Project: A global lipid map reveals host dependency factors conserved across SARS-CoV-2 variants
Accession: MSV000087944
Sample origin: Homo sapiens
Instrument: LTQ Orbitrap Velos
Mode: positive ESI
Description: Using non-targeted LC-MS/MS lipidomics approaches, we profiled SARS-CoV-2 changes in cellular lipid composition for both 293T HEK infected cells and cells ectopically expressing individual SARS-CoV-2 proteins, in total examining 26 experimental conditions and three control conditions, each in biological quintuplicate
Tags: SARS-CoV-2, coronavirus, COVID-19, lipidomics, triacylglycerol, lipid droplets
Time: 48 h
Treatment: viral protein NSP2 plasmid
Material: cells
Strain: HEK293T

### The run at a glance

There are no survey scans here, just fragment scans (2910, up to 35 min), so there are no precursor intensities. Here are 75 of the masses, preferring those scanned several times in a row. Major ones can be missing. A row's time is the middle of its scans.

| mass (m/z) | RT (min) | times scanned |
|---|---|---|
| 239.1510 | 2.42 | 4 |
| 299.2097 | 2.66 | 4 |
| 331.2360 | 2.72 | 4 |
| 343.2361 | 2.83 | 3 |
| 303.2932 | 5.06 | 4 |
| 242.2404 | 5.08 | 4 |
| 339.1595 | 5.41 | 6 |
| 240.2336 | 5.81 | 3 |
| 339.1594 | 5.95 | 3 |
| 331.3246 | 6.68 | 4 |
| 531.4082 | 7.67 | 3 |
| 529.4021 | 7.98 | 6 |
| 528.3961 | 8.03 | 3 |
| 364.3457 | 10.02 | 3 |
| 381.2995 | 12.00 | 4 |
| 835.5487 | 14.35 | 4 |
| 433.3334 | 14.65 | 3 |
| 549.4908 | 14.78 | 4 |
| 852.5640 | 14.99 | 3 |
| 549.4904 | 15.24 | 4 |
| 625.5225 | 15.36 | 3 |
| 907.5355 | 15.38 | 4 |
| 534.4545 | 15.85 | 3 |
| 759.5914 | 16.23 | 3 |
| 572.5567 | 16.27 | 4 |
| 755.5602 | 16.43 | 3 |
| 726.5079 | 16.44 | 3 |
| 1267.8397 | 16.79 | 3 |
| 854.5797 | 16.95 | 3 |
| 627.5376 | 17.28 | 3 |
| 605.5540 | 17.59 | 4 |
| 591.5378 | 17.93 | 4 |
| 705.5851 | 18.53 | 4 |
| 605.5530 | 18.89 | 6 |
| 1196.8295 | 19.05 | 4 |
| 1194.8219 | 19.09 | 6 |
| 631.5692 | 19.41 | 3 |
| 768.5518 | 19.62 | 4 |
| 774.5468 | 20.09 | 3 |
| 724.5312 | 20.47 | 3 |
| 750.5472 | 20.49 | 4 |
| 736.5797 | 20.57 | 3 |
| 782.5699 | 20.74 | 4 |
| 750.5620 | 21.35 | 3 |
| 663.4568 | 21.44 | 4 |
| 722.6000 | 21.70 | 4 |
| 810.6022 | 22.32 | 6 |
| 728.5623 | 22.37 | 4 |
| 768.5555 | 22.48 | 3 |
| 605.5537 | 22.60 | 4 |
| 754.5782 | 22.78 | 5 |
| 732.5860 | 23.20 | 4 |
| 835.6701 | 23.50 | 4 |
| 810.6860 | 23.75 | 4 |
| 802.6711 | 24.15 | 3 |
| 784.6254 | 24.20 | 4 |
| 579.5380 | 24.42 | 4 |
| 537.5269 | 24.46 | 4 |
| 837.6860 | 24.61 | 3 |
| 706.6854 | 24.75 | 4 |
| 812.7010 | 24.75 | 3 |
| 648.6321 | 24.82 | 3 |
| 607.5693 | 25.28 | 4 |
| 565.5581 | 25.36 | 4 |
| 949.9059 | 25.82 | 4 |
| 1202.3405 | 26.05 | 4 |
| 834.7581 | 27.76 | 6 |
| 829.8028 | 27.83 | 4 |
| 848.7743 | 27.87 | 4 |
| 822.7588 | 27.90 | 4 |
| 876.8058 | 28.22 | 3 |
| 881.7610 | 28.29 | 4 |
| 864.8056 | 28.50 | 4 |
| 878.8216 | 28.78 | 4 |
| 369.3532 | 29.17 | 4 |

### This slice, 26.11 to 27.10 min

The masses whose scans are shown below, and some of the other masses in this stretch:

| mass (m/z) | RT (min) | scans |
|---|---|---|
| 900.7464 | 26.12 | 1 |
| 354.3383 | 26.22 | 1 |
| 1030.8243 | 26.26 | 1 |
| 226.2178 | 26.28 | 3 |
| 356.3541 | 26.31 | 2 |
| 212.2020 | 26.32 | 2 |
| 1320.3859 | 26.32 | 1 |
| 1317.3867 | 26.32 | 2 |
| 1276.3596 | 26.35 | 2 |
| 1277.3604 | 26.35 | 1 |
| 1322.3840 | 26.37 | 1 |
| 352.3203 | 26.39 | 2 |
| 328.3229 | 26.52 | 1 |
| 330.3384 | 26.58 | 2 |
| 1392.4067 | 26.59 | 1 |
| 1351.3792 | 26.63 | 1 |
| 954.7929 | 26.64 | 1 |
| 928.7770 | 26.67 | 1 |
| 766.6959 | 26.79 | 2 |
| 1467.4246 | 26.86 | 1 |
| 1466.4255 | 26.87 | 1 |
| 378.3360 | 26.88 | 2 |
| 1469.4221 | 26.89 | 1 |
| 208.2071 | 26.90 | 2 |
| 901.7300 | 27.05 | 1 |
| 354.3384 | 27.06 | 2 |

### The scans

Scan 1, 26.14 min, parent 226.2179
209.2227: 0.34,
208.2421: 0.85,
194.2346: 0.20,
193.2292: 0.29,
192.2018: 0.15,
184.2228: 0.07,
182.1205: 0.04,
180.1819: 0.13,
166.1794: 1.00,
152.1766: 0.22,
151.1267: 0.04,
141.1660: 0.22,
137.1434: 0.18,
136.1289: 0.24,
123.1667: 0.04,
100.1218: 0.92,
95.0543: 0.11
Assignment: Tentative composition C14H28NO+. A better scan would help confirm this. Some main peaks are unassigned, so the spectrum may be mixed.

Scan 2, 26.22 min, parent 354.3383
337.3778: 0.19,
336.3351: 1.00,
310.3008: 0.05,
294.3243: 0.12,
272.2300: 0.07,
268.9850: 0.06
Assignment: Tentative composition C22H44NO2+. Some main peaks are unassigned, so the spectrum may be mixed.

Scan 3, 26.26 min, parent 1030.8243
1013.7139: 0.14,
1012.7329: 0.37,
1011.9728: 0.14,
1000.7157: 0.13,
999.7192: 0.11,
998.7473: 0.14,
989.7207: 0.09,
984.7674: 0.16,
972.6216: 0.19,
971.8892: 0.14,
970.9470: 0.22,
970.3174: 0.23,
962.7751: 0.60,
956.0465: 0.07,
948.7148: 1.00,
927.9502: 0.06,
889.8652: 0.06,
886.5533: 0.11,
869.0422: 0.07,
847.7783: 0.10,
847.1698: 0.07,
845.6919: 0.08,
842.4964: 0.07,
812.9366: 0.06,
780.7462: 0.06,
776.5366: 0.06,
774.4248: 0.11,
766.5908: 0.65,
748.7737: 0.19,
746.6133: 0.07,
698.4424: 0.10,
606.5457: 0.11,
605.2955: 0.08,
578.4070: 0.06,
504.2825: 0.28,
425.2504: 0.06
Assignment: Tentative composition C62H113NO8P+.

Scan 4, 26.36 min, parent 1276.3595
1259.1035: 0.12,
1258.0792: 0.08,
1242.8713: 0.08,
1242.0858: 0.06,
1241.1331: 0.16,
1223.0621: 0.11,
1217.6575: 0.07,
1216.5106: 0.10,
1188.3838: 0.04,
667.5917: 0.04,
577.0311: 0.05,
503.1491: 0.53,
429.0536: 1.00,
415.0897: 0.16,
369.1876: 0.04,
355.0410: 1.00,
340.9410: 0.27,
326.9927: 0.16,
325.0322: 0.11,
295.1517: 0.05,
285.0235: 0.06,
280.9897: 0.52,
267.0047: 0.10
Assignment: Likely siloxane background ion. A better scan would help confirm this.

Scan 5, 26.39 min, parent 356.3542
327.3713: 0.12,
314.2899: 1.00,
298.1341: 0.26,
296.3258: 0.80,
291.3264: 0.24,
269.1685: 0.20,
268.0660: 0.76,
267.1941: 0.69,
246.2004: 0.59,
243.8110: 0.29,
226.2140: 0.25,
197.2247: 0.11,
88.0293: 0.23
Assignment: Composition C22H46NO2+; not identified further.

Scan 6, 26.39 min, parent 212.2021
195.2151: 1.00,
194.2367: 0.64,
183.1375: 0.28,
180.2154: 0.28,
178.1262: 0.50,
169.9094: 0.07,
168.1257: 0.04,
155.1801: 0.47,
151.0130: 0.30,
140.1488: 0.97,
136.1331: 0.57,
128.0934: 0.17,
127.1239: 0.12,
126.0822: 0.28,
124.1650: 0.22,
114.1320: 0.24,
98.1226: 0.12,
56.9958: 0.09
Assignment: Tentative composition C13H26NO+. Some main peaks are unassigned, so the spectrum may be mixed.

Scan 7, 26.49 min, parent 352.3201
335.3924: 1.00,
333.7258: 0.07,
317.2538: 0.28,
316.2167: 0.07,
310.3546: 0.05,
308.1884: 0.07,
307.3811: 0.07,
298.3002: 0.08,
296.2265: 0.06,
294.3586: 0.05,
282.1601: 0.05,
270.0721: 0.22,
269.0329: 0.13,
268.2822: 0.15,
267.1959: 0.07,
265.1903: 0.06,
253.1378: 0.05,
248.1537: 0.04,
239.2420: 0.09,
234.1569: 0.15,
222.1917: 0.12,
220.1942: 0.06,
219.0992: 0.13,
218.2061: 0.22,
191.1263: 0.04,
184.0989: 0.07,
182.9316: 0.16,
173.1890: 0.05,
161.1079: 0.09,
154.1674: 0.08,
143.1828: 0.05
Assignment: Tentative composition C20H43NNaO2+. Another ion of the same compound would help confirm this. Some main peaks are unassigned, so the spectrum may be mixed.

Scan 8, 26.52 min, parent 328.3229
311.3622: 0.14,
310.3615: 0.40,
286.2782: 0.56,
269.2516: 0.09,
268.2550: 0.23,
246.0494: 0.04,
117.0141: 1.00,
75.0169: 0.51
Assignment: Tentative composition C20H42NO2+. Some main peaks are unassigned, so the spectrum may be mixed.

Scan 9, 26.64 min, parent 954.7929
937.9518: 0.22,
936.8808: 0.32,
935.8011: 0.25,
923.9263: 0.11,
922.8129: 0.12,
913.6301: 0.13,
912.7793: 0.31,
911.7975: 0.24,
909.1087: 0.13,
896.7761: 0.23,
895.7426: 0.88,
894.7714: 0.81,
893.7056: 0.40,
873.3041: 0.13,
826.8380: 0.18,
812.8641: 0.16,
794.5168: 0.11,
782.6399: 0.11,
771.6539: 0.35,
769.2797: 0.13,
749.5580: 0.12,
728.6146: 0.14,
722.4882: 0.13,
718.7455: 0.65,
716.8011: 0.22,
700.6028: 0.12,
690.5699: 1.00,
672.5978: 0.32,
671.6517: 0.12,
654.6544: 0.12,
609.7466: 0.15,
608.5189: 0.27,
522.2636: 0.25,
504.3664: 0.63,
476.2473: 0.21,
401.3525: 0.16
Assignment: Tentative composition C56H109NO8P+. Another ion of the same compound would help confirm this.

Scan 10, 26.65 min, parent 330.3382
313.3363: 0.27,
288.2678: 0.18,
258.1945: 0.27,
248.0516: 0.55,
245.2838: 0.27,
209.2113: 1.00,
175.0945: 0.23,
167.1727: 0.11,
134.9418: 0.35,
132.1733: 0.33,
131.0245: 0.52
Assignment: Tentative composition C20H44NO2+. Some main peaks are unassigned, so the spectrum may be mixed.

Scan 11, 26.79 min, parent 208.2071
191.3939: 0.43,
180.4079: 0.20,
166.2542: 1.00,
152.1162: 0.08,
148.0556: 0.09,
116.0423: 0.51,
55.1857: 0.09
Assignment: Composition C14H26N+; not identified further. Some main peaks are unassigned, so the spectrum may be mixed.

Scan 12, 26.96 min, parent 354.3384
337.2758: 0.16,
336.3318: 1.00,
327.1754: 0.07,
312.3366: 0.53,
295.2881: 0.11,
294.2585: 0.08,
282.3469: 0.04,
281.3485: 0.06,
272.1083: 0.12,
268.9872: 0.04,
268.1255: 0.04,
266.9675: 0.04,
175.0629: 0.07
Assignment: Tentative composition C22H44NO2+.

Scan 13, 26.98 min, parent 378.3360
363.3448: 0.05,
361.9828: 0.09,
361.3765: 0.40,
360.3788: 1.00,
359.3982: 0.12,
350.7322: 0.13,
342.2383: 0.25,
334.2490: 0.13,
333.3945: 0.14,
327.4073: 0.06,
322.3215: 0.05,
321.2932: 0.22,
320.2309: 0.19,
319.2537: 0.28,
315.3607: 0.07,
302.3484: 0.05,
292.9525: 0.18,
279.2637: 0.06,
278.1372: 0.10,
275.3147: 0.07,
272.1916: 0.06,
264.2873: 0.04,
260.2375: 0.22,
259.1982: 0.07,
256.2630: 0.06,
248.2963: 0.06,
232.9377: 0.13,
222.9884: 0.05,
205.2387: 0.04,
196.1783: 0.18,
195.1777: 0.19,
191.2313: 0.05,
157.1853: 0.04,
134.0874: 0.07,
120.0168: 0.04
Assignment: Composition C22H45NNaO2+; not identified further. Another ion of the same compound would help confirm this. Some main peaks are unassigned, so the spectrum may be mixed.

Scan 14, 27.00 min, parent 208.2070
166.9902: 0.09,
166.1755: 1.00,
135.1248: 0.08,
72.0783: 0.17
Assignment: Tentative composition C14H26N+. Some main peaks are unassigned, so the spectrum may be mixed.

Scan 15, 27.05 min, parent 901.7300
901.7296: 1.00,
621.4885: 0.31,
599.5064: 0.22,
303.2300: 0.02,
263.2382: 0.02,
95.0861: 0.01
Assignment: Tentative composition C57H98NaO6+.
Peaks:
- m/z 95.0861 C7H11+
- m/z 263.2382 C18H31O+
- m/z 303.2300 C18H32NaO2+
- m/z 599.5064 C39H67O4+
- m/z 621.4885 C39H66NaO4+
- m/z 901.7296 C57H98NaO6+ (precursor)

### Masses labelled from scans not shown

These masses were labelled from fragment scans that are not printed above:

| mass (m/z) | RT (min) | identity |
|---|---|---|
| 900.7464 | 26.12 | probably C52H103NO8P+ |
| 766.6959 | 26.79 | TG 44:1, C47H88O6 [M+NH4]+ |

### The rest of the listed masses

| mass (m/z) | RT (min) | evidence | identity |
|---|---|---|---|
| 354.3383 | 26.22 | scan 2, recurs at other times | tentatively C22H44NO2+ (the spectrum may be mixed) (perhaps background, or a peak's tail) |
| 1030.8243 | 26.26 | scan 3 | tentatively C62H113NO8P+ |
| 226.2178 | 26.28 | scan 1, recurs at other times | tentatively C14H28NO+ (the spectrum may be mixed) (perhaps background, or a peak's tail) |
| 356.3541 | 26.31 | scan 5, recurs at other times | probably C22H46NO2+ (perhaps background, or a peak's tail) |
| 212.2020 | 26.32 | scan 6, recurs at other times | tentatively C13H26NO+ (the spectrum may be mixed) (perhaps background, or a peak's tail) |
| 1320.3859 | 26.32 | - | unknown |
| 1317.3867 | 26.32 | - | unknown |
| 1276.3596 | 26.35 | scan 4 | probably a siloxane background ion |
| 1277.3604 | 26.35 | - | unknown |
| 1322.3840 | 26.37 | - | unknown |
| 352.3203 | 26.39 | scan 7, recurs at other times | tentatively C20H43NNaO2+ (the spectrum may be mixed) (perhaps background, or a peak's tail) |
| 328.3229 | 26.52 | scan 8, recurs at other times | tentatively C20H42NO2+ (the spectrum may be mixed) (perhaps background, or a peak's tail) |
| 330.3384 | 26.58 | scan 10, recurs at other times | tentatively C20H44NO2+ (the spectrum may be mixed) (perhaps background, or a peak's tail) |
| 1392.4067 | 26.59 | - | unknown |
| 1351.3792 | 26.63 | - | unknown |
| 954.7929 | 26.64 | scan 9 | tentatively C56H109NO8P+ |
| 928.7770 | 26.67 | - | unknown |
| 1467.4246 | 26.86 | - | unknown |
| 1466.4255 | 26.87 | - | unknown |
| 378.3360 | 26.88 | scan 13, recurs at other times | probably C22H45NNaO2+ (the spectrum may be mixed) (perhaps background, or a peak's tail) |
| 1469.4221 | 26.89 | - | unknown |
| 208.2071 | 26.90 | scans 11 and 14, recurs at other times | probably C14H26N+ (the spectrum may be mixed) (perhaps background, or a peak's tail) |
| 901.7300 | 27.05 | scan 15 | tentatively C57H98NaO6+ |
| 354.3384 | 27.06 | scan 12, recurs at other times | tentatively C22H44NO2+ (perhaps background, or a peak's tail) |